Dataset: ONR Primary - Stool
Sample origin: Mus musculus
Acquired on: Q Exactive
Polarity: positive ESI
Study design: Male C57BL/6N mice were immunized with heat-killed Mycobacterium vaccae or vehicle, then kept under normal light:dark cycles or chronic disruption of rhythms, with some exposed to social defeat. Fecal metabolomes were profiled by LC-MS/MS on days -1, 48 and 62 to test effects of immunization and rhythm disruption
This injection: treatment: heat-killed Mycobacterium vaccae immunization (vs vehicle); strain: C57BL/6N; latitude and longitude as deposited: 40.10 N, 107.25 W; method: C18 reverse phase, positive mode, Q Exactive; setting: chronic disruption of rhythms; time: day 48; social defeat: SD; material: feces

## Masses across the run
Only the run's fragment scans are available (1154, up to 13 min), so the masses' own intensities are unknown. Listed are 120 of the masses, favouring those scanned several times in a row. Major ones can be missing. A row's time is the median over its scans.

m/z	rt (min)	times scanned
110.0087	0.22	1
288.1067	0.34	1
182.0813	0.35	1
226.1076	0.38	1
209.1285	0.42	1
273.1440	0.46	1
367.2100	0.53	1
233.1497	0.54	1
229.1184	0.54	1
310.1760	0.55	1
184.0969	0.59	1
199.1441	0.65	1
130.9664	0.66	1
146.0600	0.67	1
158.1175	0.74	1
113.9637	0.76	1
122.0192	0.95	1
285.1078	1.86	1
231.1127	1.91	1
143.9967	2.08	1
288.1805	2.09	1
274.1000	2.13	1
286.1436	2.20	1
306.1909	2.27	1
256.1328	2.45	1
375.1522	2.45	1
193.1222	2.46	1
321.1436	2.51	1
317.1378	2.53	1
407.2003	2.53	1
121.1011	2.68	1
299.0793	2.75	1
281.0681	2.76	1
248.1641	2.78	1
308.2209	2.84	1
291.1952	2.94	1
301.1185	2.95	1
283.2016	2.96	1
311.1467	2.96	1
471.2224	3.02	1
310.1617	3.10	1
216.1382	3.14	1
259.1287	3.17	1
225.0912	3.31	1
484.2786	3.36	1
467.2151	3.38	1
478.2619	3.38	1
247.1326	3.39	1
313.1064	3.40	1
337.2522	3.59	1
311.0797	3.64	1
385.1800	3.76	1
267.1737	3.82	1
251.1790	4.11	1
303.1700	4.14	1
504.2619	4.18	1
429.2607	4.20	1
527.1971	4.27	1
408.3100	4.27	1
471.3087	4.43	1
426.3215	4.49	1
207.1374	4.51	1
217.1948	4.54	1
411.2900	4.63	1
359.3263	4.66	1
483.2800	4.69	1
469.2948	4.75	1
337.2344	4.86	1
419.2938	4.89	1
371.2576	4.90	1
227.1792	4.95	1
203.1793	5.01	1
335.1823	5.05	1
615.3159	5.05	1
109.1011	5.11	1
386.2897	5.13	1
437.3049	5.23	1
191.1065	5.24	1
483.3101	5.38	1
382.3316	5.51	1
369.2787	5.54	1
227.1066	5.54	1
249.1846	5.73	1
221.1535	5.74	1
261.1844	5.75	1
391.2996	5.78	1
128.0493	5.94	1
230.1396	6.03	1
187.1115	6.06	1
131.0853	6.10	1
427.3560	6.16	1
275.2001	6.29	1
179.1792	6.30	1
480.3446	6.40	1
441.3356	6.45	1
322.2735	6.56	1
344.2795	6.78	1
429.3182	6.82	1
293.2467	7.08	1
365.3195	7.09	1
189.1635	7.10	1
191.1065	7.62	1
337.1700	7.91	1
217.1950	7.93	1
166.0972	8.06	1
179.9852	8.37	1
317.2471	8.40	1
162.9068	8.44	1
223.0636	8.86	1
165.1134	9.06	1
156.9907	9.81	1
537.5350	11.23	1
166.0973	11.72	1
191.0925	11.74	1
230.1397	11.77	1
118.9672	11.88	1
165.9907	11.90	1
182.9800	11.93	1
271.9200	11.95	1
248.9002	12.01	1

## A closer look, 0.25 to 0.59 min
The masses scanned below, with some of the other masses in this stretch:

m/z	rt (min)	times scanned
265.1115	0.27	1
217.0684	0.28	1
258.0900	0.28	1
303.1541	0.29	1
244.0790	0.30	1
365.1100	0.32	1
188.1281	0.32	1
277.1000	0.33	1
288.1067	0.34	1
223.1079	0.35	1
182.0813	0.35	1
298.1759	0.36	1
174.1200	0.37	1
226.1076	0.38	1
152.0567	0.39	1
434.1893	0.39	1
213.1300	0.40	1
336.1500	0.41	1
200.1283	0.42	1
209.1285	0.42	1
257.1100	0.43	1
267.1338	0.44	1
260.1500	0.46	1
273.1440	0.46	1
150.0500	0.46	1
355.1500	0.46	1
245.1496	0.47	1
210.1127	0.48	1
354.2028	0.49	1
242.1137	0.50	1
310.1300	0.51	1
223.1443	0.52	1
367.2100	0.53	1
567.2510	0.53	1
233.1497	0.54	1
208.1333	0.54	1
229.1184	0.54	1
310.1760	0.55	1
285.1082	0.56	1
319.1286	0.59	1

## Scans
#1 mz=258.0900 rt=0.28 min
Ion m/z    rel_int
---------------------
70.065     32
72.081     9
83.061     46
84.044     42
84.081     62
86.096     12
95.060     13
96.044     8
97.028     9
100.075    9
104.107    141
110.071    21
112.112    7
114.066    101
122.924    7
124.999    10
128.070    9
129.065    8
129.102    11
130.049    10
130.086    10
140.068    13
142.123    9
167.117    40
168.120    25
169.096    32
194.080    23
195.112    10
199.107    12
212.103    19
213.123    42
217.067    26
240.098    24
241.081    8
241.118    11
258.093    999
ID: By mass alone: 142.123 C8H16NO+, 130.086 C6H12NO2+, 130.049 C5H8NO3+, 129.102 C6H13N2O+, 114.066 C4H8N3O+, 112.112 C7H14N+, 104.107 C5H14NO+, 100.075 C5H10NO+, 97.028 C5H5O2+, 96.044 C5H6NO+, 95.060 C5H7N2+, 86.096 C5H12N+, 84.081 C5H10N+, 84.044 C4H6NO+, 83.061 C4H7N2+, 72.081 C4H10N+, 70.065 C4H8N+. Possible markers: 104.107 (choline), 84.081 (lysine or pipecolate immonium), 84.044 (glutamate or glutamine fragment). Tentative formulas, best first: C10H16N3O3S+, score 0.23. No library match.

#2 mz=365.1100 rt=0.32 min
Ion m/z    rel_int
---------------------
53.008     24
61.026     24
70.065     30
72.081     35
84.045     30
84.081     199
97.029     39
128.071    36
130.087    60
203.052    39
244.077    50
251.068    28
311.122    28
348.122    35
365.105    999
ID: Tentative formulas, best first: C18H16F3N2O3+, score 0.61. If right, neutral C18H15F3N2O3, [M+H]+. Assuming C18H16F3N2O3+: assigned product ions: 251.068 C14H10F3O+, 244.077 C14H11FNO2+, 203.052 C9H9F2O3+, 130.087 C6H12NO2+, 128.071 C6H10NO2+, 84.081 C5H10N+, 84.045 C4H6NO+, 72.081 C4H10N+, 70.065 C4H8N+. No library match.

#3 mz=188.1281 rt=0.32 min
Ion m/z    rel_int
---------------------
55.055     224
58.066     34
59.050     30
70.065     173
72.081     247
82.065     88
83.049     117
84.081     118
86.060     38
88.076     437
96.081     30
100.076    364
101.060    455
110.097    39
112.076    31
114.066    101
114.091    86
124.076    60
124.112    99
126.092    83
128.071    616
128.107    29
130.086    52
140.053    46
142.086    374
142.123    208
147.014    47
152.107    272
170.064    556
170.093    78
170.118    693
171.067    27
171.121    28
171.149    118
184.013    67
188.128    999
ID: Likely formula C9H17NO3 ([M+H]+, ion C9H18NO3+). (p = 0.77).
Fragment ions:
m/z 55.055 C4H7+ (loss of C5H11NO3)
m/z 58.066 C3H8N+ (loss of C6H10O3)
m/z 59.050 C3H7O+ (loss of C6H11NO2)
m/z 70.065 C4H8N+ (loss of C5H10O3)
m/z 72.081 C4H10N+ (loss of C5H8O3)
m/z 82.065 C5H8N+ (loss of C4H10O3)
m/z 83.049 C5H7O+ (loss of C4H11NO2)
m/z 84.081 C5H10N+ (loss of C4H8O3)
m/z 86.060 C4H8NO+ (loss of C5H10O2)
m/z 88.076 C4H10NO+ (loss of C5H8O2)
m/z 96.081 C6H10N+ (loss of C3H8O3)
m/z 100.076 C5H10NO+ (loss of C4H8O2)
m/z 101.060 C5H9O2+ (loss of C4H9NO)
m/z 110.097 C7H12N+ (loss of C2H6O3)
m/z 112.076 C6H10NO+ (loss of C3H8O2)
m/z 114.091 C6H12NO+ (loss of C3H6O2)
m/z 124.076 C7H10NO+
m/z 124.112 C8H14N+ (loss of CH2O2 + H2O)
m/z 126.092 C7H12NO+ (loss of C2H6O2)
m/z 128.071 C6H10NO2+ (loss of C3H8O)
m/z 128.107 C7H14NO+ (loss of C2H4O2)
m/z 130.086 C6H12NO2+ (loss of C3H6O)
m/z 142.086 C7H12NO2+ (loss of C2H6O)
m/z 142.123 C8H16NO+ (loss of CH2O2)
m/z 152.107 C9H14NO+ (loss of 2 H2O)
m/z 170.118 C9H16NO2+ (loss of H2O)
m/z 188.128 C9H18NO3+ precursor

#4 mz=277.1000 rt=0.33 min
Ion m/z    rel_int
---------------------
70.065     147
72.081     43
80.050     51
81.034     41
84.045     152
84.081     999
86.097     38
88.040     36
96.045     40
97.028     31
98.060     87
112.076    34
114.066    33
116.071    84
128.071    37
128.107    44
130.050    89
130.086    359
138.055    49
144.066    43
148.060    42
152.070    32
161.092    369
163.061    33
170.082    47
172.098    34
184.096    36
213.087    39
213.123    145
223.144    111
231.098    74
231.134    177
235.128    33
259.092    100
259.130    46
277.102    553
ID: By mass alone: 161.092 C6H13N2O3+, 116.071 C5H10NO2+, 98.060 C5H8NO+, 84.081 C5H10N+, 84.045 C4H6NO+, 80.050 C5H6N+, 70.065 C4H8N+. Possible markers: 84.081 (lysine or pipecolate immonium), 84.045 (glutamate or glutamine fragment). No formula scored well. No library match.

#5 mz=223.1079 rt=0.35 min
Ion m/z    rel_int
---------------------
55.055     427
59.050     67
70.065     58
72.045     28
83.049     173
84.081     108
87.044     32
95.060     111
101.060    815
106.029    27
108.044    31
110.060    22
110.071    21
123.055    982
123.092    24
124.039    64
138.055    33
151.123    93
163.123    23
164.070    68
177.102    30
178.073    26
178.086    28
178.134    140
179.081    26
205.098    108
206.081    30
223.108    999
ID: [M]+ of C11H15N2O3; best candidate, uncertain: 5-(3-carbamoylpyridin-1-ium-1-yl)pentanoic acid, NC(=O)c1ccc[n+](CCCCC(=O)O)c1. (p = 0.51).
Structure candidates for C11H15N2O3 [M]+, most likely first:
5-(3-carbamoylpyridin-1-ium-1-yl)pentanoic acid, NC(=O)c1ccc[n+](CCCCC(=O)O)c1: 0.51
5-(4-carbamoylpyridin-1-ium-1-yl)pentanoic acid, NC(=O)c1cc[n+](CCCCC(=O)O)cc1: 0.12
something else: 0.37
Fragment ions:
m/z 55.055 C4H7+ (loss of C7H8N2O3)
m/z 59.050 C3H7O+ (loss of C8H8N2O2)
m/z 70.065 C4H8N+ (loss of C7H7NO3)
m/z 83.049 C5H7O+ (loss of C6H8N2O2)
m/z 84.081 C5H10N+ (loss of C6H5NO3)
m/z 95.060 C5H7N2+ (loss of C6H8O3)
m/z 101.060 C5H9O2+ (loss of C6H6N2O)
m/z 123.055 C6H7N2O+ (loss of C5H8O2)
m/z 124.039 C6H6NO2+ (loss of C5H9NO)
m/z 151.123 C9H15N2+ (loss of C2O3)
m/z 164.070 C9H10NO2+ (loss of C2H5NO)
m/z 205.098 C11H13N2O2+ (loss of H2O)
m/z 223.108 C11H15N2O3+ precursor

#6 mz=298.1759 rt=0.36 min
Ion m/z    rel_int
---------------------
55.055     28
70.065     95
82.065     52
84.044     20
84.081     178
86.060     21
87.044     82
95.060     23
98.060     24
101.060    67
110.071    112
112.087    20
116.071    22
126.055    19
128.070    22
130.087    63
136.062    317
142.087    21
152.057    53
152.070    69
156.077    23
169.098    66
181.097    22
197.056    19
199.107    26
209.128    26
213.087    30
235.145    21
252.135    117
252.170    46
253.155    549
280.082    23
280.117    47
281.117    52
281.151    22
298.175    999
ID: Best ion formula, uncertain: C14H24N3O4+. (p = 0.50).
Fragment ions:
m/z 55.055 C4H7+
m/z 70.065 C4H8N+
m/z 82.065 C5H8N+
m/z 84.081 C5H10N+
m/z 87.044 C4H7O2+
m/z 95.060 C5H7N2+
m/z 98.060 C5H8NO+
m/z 101.060 C5H9O2+ (loss of C9H15N3O2)
m/z 110.071 C5H8N3+ (loss of C9H16O4)
m/z 130.087 C6H12NO2+ (loss of C8H12N2O2)
m/z 152.070 C8H10NO2+ (loss of C6H14N2O2)
m/z 156.077 C6H10N3O2+ (loss of C8H14O2)
m/z 169.098 C8H13N2O2+ (loss of C6H11NO2)
m/z 199.107 C9H15N2O3+ (loss of C5H9NO)
m/z 209.128 C11H17N2O2+ (loss of C3H7NO2)
m/z 213.087 C9H13N2O4+ (loss of C5H11N)
m/z 252.135 C12H18N3O3+ (loss of C2H6O)
m/z 252.170 C13H22N3O2+ (loss of CH2O2)
m/z 253.155 C13H21N2O3+ (loss of CH3NO)
m/z 298.175 C14H24N3O4+ precursor

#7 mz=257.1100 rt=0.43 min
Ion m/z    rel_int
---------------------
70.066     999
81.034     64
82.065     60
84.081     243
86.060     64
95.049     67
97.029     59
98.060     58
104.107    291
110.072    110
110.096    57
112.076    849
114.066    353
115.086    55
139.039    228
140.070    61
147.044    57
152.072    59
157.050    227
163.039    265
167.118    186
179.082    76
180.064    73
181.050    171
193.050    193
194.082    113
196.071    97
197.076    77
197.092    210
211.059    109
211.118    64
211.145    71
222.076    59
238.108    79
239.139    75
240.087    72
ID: By mass alone: 115.086 C5H11N2O+, 112.076 C6H10NO+, 104.107 C5H14NO+, 86.060 C4H8NO+, 84.081 C5H10N+, 82.065 C5H8N+, 70.066 C4H8N+. Possible markers: 104.107 (choline), 84.081 (lysine or pipecolate immonium), 70.066 (proline immonium). No formula scored well. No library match.

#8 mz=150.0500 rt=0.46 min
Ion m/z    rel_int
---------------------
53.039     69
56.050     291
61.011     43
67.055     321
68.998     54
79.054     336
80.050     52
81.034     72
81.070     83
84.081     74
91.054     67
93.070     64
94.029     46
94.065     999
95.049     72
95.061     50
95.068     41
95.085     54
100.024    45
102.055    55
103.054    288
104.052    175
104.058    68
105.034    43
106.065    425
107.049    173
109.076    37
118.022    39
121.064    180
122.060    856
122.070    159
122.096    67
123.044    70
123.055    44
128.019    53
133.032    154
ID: By mass alone: 103.054 C8H7+, 91.054 C7H7+, 79.054 C6H7+. No formula scored well. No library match.

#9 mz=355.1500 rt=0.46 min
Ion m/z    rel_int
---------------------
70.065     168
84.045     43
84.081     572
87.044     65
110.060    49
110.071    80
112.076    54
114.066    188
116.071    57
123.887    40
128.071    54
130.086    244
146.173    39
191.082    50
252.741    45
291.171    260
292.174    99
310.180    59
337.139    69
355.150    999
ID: Neutral losses: H2O to 337.139. By mass alone: 130.086 C6H12NO2+, 128.071 C6H10NO2+, 116.071 C5H10NO2+, 114.066 C4H8N3O+, 112.076 C6H10NO+, 110.071 C5H8N3+, 110.060 C6H8NO+, 87.044 C4H7O2+, 84.081 C5H10N+, 84.045 C4H6NO+, 70.065 C4H8N+. Possible markers: 84.081 (lysine or pipecolate immonium), 70.065 (proline immonium). Tentative formulas, best first: C16H23N2O7+, score 0.41. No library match.

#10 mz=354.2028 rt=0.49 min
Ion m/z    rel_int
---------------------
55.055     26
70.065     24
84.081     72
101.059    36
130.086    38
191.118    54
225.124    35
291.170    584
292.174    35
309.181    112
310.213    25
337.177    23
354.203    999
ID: Best ion formula, uncertain: C17H28N3O5+. (p = 0.64).
Fragment ions:
m/z 55.055 C4H7+
m/z 70.065 C4H8N+
m/z 84.081 C5H10N+
m/z 101.059 C5H9O2+
m/z 130.086 C6H12NO2+
m/z 191.118 C11H15N2O+ (loss of C6H13NO4)
m/z 225.124 C11H17N2O3+ (loss of C6H11NO2)
m/z 291.170 C16H23N2O3+ (loss of CH5NO2)
m/z 309.181 C16H25N2O4+ (loss of CH3NO)
m/z 310.213 C16H28N3O3+ (loss of CO2)
m/z 354.203 C17H28N3O5+ precursor

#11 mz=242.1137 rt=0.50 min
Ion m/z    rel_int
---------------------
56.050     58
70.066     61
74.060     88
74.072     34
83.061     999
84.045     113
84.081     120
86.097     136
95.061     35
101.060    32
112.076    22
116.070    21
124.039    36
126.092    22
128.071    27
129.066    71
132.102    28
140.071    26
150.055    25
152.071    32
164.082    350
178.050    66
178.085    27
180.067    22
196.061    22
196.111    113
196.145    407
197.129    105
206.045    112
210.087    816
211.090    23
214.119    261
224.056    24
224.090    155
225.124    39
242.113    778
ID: Best ion formula, uncertain: C10H16N3O4+. (p = 0.70).
Structure candidates for C10H15N3O4 [M+H]+, most likely first:
COCCC(=O)NC(Cc1cnc[nH]1)C(=O)O: 0.49
something else: 0.51
Fragment ions:
m/z 56.050 C3H6N+ (loss of C7H10N2O4)
m/z 70.066 C4H8N+ (loss of C6H8N2O4)
m/z 74.060 C3H8NO+ (loss of C7H8N2O3)
m/z 83.061 C4H7N2+ (loss of C6H9NO4)
m/z 84.045 C4H6NO+ (loss of C6H10N2O3)
m/z 84.081 C5H10N+ (loss of C5H6N2O4)
m/z 86.097 C5H12N+ (loss of C5H4N2O4)
m/z 129.066 C5H9N2O2+ (loss of C5H7NO2)
m/z 164.082 C8H10N3O+ (loss of C2H6O3)
m/z 178.050 C9H8NO3+
m/z 210.087 C9H12N3O3+ (loss of CH4O)
m/z 214.119 C9H16N3O3+ (loss of CO)
m/z 242.113 C10H16N3O4+ precursor

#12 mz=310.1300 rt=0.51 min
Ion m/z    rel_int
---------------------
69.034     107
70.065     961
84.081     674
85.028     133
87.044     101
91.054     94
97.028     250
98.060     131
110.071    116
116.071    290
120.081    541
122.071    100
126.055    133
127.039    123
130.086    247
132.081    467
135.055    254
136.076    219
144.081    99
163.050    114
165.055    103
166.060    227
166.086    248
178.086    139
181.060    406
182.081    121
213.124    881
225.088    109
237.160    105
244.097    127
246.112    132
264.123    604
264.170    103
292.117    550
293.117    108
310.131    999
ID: By mass alone: 166.086 C9H12NO2+, 166.060 C7H8N3O2+, 144.081 C10H10N+, 136.076 C8H10NO+, 132.081 C9H10N+, 130.086 C6H12NO2+, 127.039 C6H7O3+, 126.055 C6H8NO2+, 122.071 C6H8N3+, 120.081 C8H10N+, 116.071 C5H10NO2+, 110.071 C5H8N3+, 98.060 C5H8NO+, 97.028 C5H5O2+, 91.054 C7H7+, 87.044 C4H7O2+, 85.028 C4H5O2+, 84.081 C5H10N+, 70.065 C4H8N+, 69.034 C4H5O+. Possible markers: 136.076 (tyrosine immonium), 120.081 (phenylalanine immonium), 84.081 (lysine or pipecolate immonium). No formula scored well. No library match.

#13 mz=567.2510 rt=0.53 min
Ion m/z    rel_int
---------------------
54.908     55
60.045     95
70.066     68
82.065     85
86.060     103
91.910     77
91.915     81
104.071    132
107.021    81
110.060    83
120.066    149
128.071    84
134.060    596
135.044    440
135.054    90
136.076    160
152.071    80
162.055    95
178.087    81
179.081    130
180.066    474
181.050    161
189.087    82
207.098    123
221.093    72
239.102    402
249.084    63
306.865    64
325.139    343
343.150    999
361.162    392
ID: By mass alone: 152.071 C8H10NO2+, 136.076 C8H10NO+, 128.071 C6H10NO2+, 120.066 C4H10NO3+, 110.060 C6H8NO+, 104.071 C4H10NO2+, 86.060 C4H8NO+, 82.065 C5H8N+, 70.066 C4H8N+, 60.045 C2H6NO+. Possible markers: 136.076 (tyrosine immonium). No formula scored well. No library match.

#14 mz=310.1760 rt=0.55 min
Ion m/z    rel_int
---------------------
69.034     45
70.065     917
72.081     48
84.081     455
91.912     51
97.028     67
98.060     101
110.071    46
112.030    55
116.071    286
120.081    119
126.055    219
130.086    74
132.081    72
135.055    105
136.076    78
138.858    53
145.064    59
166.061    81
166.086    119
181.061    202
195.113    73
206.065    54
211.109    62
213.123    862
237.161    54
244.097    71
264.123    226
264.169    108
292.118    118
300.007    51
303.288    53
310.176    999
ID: Likely Pro-Pro-Pro, O=C(O)C1CCCN1C(=O)C1CCCN1C(=O)C1CCCN1 or a close isomer (C15H23N3O4, [M+H]+). (p = 0.73).
Fragment ions:
m/z 69.034 C4H5O+
m/z 70.065 C4H8N+
m/z 72.081 C4H10N+
m/z 84.081 C5H10N+
m/z 97.028 C5H5O2+
m/z 98.060 C5H8NO+
m/z 110.071 C5H8N3+
m/z 116.071 C5H10NO2+ (loss of C10H14N2O2)
m/z 120.081 C8H10N+ (loss of C7H14N2O4)
m/z 126.055 C6H8NO2+ (loss of C9H16N2O2)
m/z 130.086 C6H12NO2+ (loss of C9H12N2O2)
m/z 132.081 C9H10N+ (loss of C6H14N2O4)
m/z 135.055 C7H7N2O+ (loss of C8H17NO3)
m/z 136.076 C8H10NO+ (loss of C7H14N2O3)
m/z 166.061 C7H8N3O2+ (loss of C8H16O2)
m/z 166.086 C9H12NO2+ (loss of C6H12N2O2)
m/z 181.061 C8H9N2O3+ (loss of C7H15NO)
m/z 195.113 C10H15N2O2+ (loss of C5H9NO2)
m/z 213.123 C10H17N2O3+ (loss of C5H7NO)
m/z 237.161 C13H21N2O2+ (loss of C2H3NO2)
m/z 264.123 C14H18NO4+ (loss of CH6N2)
m/z 310.176 C15H24N3O4+ precursor

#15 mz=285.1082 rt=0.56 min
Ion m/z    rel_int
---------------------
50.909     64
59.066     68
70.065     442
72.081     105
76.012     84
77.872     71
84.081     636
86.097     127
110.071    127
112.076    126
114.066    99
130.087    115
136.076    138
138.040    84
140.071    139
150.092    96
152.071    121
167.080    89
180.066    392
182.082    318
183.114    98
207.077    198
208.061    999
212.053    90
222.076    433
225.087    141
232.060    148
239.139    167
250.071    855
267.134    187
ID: Best ion formula, uncertain: C12H17N2O6+. (p = 0.87).
Fragment ions:
m/z 70.065 C4H8N+
m/z 72.081 C4H10N+
m/z 84.081 C5H10N+
m/z 86.097 C5H12N+ (loss of C7H5NO6)
m/z 112.076 C6H10NO+ (loss of C6H7NO5)
m/z 130.087 C6H12NO2+ (loss of C6H5NO4)
m/z 136.076 C8H10NO+ (loss of C4H7NO5)
m/z 138.040 C3H8NO5+ (loss of C9H9NO)
m/z 140.071 C7H10NO2+ (loss of C5H7NO4)
m/z 150.092 C9H12NO+ (loss of C3H5NO5)
m/z 152.071 C8H10NO2+ (loss of C4H7NO4)
m/z 180.066 C9H10NO3+ (loss of C3H7NO3)
m/z 182.082 C9H12NO3+ (loss of C3H5NO3)
m/z 207.077 C10H11N2O3+ (loss of C2H6O3)
m/z 208.061 C10H10NO4+ (loss of C2H7NO2)
m/z 222.076 C11H12NO4+ (loss of CH5NO2)
m/z 225.087 C10H13N2O4+ (loss of C2H4O2)
m/z 232.060 C12H10NO4+ (loss of 2 H2O + NH3)
m/z 250.071 C12H12NO5+ (loss of H2O + NH3)

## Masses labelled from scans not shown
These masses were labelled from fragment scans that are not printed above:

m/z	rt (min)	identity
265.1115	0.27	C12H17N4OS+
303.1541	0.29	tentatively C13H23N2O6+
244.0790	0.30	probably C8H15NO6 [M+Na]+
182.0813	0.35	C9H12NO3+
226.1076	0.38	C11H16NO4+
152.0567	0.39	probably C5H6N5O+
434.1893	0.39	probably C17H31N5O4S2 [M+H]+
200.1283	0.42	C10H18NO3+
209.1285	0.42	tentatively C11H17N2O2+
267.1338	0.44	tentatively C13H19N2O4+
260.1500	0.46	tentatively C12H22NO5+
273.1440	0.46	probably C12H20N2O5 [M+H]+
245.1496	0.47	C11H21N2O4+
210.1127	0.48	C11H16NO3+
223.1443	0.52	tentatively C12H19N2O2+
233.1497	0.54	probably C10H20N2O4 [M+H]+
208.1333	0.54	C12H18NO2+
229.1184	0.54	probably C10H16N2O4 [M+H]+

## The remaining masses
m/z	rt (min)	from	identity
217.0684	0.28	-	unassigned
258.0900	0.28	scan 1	unassigned
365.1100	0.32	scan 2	unassigned
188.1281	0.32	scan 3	probably C9H17NO3 [M+H]+
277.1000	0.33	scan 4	unassigned
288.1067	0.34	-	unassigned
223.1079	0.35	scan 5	tentatively 5-(3-carbamoylpyridin-1-ium-1-yl)pentanoic acid, C11H15N2O3 [M]+
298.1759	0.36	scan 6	tentatively C14H24N3O4+
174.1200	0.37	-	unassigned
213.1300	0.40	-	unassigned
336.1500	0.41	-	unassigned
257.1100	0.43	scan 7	unassigned
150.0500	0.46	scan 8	unassigned
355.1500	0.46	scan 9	unassigned
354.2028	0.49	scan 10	tentatively C17H28N3O5+
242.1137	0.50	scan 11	tentatively C10H16N3O4+
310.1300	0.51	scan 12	unassigned
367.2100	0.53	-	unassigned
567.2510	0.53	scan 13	unassigned
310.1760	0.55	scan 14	likely Pro-Pro-Pro or an isomer, C15H23N3O4 [M+H]+
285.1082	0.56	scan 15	tentatively C12H17N2O6+
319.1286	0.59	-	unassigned